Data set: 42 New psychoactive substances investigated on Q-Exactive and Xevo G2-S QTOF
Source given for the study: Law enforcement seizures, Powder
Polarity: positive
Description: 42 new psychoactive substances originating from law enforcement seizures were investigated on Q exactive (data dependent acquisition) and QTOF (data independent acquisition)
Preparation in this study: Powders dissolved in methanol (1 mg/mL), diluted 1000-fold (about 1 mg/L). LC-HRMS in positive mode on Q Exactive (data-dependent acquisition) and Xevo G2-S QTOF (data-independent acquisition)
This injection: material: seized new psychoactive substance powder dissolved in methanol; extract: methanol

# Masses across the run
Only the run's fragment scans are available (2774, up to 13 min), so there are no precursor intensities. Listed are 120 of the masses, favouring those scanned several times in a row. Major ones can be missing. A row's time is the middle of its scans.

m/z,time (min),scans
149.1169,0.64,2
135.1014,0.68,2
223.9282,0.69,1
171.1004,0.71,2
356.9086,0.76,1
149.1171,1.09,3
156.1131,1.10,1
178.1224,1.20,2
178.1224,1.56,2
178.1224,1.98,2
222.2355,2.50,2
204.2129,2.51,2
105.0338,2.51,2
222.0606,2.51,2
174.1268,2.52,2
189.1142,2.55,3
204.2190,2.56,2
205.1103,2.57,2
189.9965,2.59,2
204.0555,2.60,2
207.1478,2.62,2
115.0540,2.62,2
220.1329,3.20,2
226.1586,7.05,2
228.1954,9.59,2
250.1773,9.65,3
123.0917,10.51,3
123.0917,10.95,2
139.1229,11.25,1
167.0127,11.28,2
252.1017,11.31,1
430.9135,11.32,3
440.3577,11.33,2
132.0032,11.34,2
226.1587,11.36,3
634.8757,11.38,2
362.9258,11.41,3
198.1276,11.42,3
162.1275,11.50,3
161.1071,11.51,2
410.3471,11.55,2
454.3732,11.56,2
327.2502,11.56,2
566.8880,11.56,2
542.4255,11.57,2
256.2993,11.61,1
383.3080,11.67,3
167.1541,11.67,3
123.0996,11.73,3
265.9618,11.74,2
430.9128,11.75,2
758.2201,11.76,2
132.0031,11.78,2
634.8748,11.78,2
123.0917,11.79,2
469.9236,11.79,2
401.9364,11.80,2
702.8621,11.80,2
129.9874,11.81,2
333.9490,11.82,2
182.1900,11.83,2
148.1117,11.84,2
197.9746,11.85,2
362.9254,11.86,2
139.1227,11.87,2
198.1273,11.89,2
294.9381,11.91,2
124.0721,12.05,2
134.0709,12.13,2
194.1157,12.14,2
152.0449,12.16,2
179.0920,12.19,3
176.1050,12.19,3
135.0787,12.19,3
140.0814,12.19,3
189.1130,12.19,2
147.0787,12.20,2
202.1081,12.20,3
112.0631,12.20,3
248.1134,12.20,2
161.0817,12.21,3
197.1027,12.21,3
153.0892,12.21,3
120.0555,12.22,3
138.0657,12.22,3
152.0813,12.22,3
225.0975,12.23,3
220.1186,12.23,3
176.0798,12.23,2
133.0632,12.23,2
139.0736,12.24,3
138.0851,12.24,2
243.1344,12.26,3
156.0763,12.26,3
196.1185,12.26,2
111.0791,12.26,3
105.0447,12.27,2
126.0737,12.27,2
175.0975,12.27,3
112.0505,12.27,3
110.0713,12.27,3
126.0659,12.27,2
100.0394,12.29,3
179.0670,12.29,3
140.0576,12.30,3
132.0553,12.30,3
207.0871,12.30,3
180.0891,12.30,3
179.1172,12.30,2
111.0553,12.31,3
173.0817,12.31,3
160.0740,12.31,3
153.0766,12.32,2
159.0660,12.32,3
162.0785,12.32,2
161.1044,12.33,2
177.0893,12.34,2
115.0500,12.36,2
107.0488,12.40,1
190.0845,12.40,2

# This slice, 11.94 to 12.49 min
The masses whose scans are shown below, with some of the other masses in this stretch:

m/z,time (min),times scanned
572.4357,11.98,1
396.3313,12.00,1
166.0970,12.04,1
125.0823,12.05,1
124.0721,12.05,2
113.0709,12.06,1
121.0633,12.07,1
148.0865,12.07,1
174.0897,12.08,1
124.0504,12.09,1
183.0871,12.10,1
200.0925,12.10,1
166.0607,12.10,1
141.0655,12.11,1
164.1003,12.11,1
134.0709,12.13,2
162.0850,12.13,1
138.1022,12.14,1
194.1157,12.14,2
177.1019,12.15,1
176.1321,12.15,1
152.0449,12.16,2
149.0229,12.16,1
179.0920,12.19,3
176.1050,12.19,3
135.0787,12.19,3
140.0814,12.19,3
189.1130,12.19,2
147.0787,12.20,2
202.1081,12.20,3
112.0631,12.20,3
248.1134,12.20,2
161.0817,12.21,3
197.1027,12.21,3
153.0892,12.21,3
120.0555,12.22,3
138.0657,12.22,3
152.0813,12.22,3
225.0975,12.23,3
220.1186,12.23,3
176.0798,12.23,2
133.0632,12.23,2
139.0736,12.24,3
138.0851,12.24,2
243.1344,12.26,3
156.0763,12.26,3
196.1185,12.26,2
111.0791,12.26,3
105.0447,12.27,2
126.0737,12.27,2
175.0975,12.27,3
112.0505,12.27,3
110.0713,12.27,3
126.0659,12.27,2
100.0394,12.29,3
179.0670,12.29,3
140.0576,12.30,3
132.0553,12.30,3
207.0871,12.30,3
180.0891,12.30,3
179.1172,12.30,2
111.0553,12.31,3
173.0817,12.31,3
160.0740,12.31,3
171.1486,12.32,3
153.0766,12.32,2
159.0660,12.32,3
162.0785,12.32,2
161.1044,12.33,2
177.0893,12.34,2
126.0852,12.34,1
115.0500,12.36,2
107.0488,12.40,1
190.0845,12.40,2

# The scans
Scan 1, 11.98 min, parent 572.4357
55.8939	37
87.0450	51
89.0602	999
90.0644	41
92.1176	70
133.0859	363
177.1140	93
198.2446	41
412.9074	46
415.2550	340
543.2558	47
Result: Likely formula C28H58O10 ([M+NH4]+, ion C28H62NO10+). Confidence 0.96.
Chance of each structure for C28H58O10 [M+NH4]+:
  CCCCCCCCCCOCCOCCOCCOCCOCCOCCOCCOCCOCCO 13%
  CCCCCCC(CCC)OCCOCCOCCOCCOCCOCCOCCOCCOCCO 5%
  CCCCCCCCC(C)OCCOCCOCCOCCOCCOCCOCCOCCOCCO (in silico) 4%
  other 78%
Annotated peaks:
  m/z 87.0450 C4H7O2+
  m/z 89.0602 C4H9O2+
  m/z 133.0859 C6H13O3+
  m/z 177.1140 C8H17O4+
  m/z 415.2550 C18H39O10+

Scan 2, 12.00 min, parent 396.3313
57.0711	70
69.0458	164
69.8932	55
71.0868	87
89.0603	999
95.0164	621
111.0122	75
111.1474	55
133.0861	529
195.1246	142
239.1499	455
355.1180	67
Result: Likely formula C20H42O6 ([M+NH4]+, ion C20H46NO6+). Confidence 0.97. Class: Organooxygen compounds.
Chance of each structure for C20H42O6 [M+NH4]+:
  CCCCCCCCC(C)OCCOCCOCCOCCOCCO 13%
  2-[2-[2-[2-(2-decoxyethoxy)ethoxy]ethoxy]ethoxy]ethanol, CCCCCCCCCCOCCOCCOCCOCCOCCO 7%
  CCCCCCCC(CC)OCCOCCOCCOCCOCCO 6%
  CCCCCCC(CCC)OCCOCCOCCOCCOCCO 4%
  other 70%
Annotated peaks:
  m/z 57.0711 C4H9+
  m/z 71.0868 C5H11+
  m/z 89.0603 C4H9O2+
  m/z 133.0861 C6H13O3+
  m/z 195.1246 C8H19O5+
  m/z 239.1499 C10H23O6+

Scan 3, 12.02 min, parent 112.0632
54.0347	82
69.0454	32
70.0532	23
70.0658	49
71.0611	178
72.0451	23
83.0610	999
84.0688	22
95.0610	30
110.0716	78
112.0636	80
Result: Low-mass fragments fit 83.0610 C4H7N2+, 71.0611 C3H7N2+, 54.0347 C3H4N+. No confident formula. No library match.

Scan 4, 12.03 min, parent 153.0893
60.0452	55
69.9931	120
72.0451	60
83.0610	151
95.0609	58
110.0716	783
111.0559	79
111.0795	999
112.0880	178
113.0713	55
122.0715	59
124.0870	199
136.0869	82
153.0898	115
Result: Precursor loses C2H2O to 111.0795. Low-mass fragments fit 113.0713 C5H9N2O+, 111.0559 C5H7N2O+, 95.0609 C5H7N2+, 83.0610 C4H7N2+, 60.0452 C2H6NO+. No confident formula. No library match.

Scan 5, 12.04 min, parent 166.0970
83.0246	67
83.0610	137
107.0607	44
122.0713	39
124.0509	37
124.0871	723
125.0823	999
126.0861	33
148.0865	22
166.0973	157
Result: Likely formula C8H11N3O ([M+H]+, ion C8H12N3O+).

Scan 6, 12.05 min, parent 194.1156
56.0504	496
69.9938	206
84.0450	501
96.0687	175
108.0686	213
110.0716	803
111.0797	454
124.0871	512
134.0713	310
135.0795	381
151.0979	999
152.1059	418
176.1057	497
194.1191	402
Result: Tentative composition C11H16NO2+. This scan alone may not settle the call.

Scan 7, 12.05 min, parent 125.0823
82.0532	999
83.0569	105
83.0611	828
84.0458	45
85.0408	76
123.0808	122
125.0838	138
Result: Likely formula C5H8N4 ([M+H]+, ion C5H9N4+). Confidence 0.71.
Annotated peaks:
  m/z 83.0611 C4H7N2+ loss of CH2N2

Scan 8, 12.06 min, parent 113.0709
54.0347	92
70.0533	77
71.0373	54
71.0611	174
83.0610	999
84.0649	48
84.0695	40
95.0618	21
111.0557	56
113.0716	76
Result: Likely formula C5H8N2O ([M+H]+, ion C5H9N2O+). Confidence 0.88.
Annotated peaks:
  m/z 54.0347 C3H4N+ loss of C2H5NO
  m/z 71.0611 C3H7N2+ loss of C2H2O
  m/z 83.0610 C4H7N2+ loss of CH2O
  m/z 113.0716 C5H9N2O+ (precursor)

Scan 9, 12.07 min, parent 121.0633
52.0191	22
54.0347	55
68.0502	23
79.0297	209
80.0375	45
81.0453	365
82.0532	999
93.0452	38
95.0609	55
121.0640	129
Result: Low-mass fragments fit 81.0453 C4H5N2+, 54.0347 C3H4N+. No confident formula. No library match.

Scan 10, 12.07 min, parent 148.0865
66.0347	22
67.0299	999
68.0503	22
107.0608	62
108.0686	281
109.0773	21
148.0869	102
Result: Ion formula C8H10N3+; adduct and structure open. Confidence 1.00.
Annotated peaks:
  m/z 67.0299 C3H3N2+ loss of C5H7N
  m/z 107.0608 C6H7N2+ loss of C2H3N
  m/z 148.0869 C8H10N3+ (precursor)

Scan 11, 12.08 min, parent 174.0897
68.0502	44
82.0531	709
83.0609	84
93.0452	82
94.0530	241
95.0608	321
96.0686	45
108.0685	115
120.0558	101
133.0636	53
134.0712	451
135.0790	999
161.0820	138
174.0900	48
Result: Low-mass fragments fit 95.0608 C5H7N2+, 83.0609 C4H7N2+. No confident formula. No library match.

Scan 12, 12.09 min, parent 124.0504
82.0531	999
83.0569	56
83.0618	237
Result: Likely formula C5H5N3O ([M+H]+, ion C5H6N3O+). Confidence 0.75.
Chance of each structure for C5H5N3O [M+H]+:
  Pyrazinamide, NC(=O)c1cnccn1 16%
  5-(isocyanatomethyl)-1H-imidazole, O=C=NCc1cnc[nH]1 3%
  other 81%

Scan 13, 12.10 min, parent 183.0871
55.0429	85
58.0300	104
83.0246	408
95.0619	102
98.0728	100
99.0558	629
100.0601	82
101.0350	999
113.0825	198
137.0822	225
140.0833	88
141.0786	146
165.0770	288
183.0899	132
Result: Likely formula C7H10N4O2 ([M+H]+, ion C7H11N4O2+). Confidence 0.80.
Annotated peaks:
  m/z 58.0300 C2H4NO+
  m/z 83.0246 C3H3N2O+
  m/z 95.0619 C5H7N2+ loss of C2H4N2O2
  m/z 99.0558 C4H7N2O+ loss of C3H4N2O
  m/z 101.0350 C3H5N2O2+ loss of C4H6N2
  m/z 113.0825 C4H9N4+ loss of C3H2O2
  m/z 137.0822 C6H9N4+ loss of CH2O2
  m/z 140.0833 C6H10N3O+ loss of HNCO
  m/z 141.0786 C5H9N4O+ loss of C2H2O
  m/z 165.0770 C7H9N4O+ loss of H2O
  m/z 183.0899 C7H11N4O2+ (precursor)

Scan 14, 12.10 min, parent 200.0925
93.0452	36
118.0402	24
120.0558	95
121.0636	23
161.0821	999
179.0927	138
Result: Tentative composition C10H10N5+. The call may need more than this one scan. Confidence 0.78.
Annotated peaks:
  m/z 120.0558 C6H6N3+ loss of C4H4N2
  m/z 161.0821 C8H9N4+ loss of C2HN

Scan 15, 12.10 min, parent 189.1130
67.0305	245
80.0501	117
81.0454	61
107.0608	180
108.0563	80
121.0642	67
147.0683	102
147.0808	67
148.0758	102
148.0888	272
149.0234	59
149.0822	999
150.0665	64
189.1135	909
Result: Likely formula C10H12N4 ([M+H]+, ion C10H13N4+). This scan alone may not settle the call. Confidence 0.71.
Annotated peaks:
  m/z 67.0305 C3H3N2+
  m/z 80.0501 C5H6N+
  m/z 81.0454 C4H5N2+
  m/z 107.0608 C6H7N2+ loss of C4H6N2
  m/z 108.0563 C5H6N3+ loss of C5H7N
  m/z 147.0683 C7H7N4+ loss of C3H6
  m/z 148.0888 C8H10N3+ loss of C2H3N
  m/z 149.0822 C7H9N4+ loss of C3H4
  m/z 189.1135 C10H13N4+ (precursor)

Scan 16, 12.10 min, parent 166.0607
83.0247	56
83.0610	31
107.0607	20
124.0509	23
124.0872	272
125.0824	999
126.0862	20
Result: Tentative composition C7H8N3O2+. Another ion of the same compound would help confirm this. Some main peaks are unassigned, so the spectrum may be mixed.

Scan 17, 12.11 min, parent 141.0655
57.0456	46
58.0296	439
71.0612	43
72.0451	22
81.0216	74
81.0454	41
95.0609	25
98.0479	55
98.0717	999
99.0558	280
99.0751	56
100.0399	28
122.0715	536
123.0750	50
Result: Likely formula C6H8N2O2 ([M+H]+, ion C6H9N2O2+). Some main peaks are unassigned, so the spectrum may be mixed.

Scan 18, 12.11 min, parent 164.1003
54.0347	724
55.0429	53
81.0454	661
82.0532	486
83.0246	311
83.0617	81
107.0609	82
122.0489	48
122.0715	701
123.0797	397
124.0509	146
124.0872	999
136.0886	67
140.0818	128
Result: No confident formula. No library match.

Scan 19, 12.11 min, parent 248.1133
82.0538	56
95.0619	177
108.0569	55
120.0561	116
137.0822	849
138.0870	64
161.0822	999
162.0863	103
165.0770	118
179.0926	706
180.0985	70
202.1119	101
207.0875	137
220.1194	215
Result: Tentative composition C11H14N5O2+. Confidence 0.61.
Annotated peaks:
  m/z 95.0619 C5H7N2+
  m/z 108.0569 C5H6N3+
  m/z 120.0561 C6H6N3+
  m/z 137.0822 C6H9N4+
  m/z 161.0822 C8H9N4+ loss of C3H5NO2
  m/z 165.0770 C7H9N4O+ loss of C4H5NO
  m/z 179.0926 C8H11N4O+ loss of C3H3NO
  m/z 207.0875 C9H11N4O2+ loss of C2H3N
  m/z 220.1194 C10H14N5O+ loss of CO

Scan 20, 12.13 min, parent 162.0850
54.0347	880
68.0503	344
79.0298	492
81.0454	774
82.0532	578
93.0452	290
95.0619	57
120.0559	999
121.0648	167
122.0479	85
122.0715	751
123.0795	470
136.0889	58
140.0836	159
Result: Tentative composition C8H9N4+. The selected precursor is its M+1 isotope peak. Confidence 0.63.

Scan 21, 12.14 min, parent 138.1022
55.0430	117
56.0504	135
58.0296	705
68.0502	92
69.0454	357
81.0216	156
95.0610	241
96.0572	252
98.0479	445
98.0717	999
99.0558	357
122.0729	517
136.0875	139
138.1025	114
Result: Likely formula C7H11N3 ([M+H]+, ion C7H12N3+). Confidence 0.86.
Annotated peaks:
  m/z 56.0504 C3H6N+ loss of C4H6N2
  m/z 68.0502 C4H6N+ loss of C3H6N2
  m/z 69.0454 C3H5N2+ loss of C4H7N
  m/z 95.0610 C5H7N2+ loss of C2H5N
  m/z 96.0572 C4H6N3+ loss of C3H6
  m/z 98.0717 C4H8N3+ loss of C3H4
  m/z 122.0729 C6H8N3+ loss of CH4
  m/z 138.1025 C7H12N3+ (precursor)

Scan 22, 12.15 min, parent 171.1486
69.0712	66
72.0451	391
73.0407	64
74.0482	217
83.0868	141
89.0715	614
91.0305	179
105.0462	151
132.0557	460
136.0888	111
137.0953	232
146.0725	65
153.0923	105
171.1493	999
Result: Likely formula C9H18N2O ([M+H]+, ion C9H19N2O+). Confidence 0.79.
Annotated peaks:
  m/z 69.0712 C5H9+
  m/z 72.0451 C3H6NO+ loss of C6H13N
  m/z 73.0407 C2H5N2O+ loss of C7H14
  m/z 83.0868 C6H11+ loss of C3H8N2O
  m/z 89.0715 C3H9N2O+ loss of C6H10
  m/z 171.1493 C9H19N2O+ (precursor)

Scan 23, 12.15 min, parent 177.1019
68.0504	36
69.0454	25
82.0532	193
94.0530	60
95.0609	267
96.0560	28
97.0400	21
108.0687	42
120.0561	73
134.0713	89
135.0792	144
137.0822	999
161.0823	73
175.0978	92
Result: Tentative composition C10H13N2O+.

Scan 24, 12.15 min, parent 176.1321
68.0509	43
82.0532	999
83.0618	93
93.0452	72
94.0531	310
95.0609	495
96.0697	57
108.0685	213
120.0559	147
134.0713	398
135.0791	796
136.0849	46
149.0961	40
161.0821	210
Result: No confident formula. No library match.

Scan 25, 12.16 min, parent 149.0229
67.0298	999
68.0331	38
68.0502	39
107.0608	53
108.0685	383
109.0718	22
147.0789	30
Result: Tentative composition C8H5O3+. Some main peaks are unassigned, so the spectrum may be mixed.

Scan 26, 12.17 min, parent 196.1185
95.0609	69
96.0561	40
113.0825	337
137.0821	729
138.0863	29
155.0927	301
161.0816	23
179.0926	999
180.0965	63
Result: Ion formula C8H14N5O+; adduct and structure open. Confidence 0.98.
Annotated peaks:
  m/z 95.0609 C5H7N2+
  m/z 96.0561 C4H6N3+
  m/z 113.0825 C4H9N4+ loss of C4H5NO
  m/z 137.0821 C6H9N4+ loss of C2H5NO
  m/z 155.0927 C6H11N4O+ loss of C2H3N
  m/z 179.0926 C8H11N4O+ loss of NH3

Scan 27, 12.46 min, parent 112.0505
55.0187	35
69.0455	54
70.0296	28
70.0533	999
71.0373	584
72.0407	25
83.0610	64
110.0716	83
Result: Tentative composition C4H6N3O+. The call may need more than this one scan. Confidence 0.78.
Annotated peaks:
  m/z 69.0455 C3H5N2+ loss of HNCO

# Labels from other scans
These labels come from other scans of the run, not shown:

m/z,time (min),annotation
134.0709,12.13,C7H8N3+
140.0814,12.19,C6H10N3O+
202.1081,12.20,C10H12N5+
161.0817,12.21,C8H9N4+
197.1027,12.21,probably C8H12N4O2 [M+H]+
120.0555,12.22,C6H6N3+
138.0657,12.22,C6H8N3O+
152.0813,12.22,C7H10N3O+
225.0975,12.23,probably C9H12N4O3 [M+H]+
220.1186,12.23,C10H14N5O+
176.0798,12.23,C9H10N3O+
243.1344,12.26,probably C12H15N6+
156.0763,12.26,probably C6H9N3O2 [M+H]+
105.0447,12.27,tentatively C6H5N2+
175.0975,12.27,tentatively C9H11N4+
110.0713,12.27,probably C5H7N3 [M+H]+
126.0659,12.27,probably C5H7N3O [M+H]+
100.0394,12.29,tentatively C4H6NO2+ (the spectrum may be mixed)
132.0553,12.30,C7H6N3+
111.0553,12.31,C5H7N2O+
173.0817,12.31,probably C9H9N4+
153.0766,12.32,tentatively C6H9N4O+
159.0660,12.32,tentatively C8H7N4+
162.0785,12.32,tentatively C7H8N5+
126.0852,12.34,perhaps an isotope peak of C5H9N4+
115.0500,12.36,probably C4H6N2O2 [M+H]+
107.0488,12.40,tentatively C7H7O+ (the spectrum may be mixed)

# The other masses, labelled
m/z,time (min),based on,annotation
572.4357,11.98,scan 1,probably C28H58O10 [M+NH4]+
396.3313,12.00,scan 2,probably C20H42O6 [M+NH4]+
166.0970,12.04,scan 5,probably C8H11N3O [M+H]+
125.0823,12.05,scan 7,probably C5H8N4 [M+H]+
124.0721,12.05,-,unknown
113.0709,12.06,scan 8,probably C5H8N2O [M+H]+
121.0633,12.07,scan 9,unknown
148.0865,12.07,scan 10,C8H10N3+
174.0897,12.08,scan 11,unknown
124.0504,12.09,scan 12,probably C5H5N3O [M+H]+
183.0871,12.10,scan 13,probably C7H10N4O2 [M+H]+
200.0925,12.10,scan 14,tentatively C10H10N5+
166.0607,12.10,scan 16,tentatively C7H8N3O2+ (the spectrum may be mixed)
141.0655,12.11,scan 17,probably C6H8N2O2 [M+H]+ (the spectrum may be mixed)
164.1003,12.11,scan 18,unknown
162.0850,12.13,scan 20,perhaps an isotope peak of C8H9N4+
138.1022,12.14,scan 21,probably C7H11N3 [M+H]+
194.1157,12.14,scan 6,tentatively C11H16NO2+
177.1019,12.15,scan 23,tentatively C10H13N2O+
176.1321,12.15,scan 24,unknown
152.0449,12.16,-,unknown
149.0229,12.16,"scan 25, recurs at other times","tentatively C8H5O3+ (the spectrum may be mixed) (perhaps background, or a peak's tail)"
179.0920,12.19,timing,probably [M+H-H2O]+ of the molecule that gives 197.1027 (C8H12N4O2)
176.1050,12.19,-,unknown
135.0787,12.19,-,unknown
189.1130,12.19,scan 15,probably C10H12N4 [M+H]+
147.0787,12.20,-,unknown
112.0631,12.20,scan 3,unknown
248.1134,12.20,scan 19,tentatively C11H14N5O2+
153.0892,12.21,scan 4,unknown
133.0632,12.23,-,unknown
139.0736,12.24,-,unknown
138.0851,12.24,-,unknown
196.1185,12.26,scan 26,C8H14N5O+
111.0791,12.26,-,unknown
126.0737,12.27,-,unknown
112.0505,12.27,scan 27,tentatively C4H6N3O+
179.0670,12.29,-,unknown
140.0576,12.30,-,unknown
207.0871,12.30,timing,probably [M+H-H2O]+ of the molecule that gives 225.0975 (C9H12N4O3)
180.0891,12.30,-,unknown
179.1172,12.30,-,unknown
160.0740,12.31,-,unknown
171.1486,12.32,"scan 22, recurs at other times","probably C9H18N2O [M+H]+ (perhaps background, or a peak's tail)"
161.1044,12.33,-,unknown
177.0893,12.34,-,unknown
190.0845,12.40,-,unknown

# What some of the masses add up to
- At 12.21 min, 2 masses probably come from one molecule, C8H12N4O2: 197.1027 [M+H]+ and 179.0920 [M+H-H2O]+.
- At 12.23 min, 2 masses probably come from one molecule, C9H12N4O3: 225.0975 [M+H]+ and 207.0871 [M+H-H2O]+.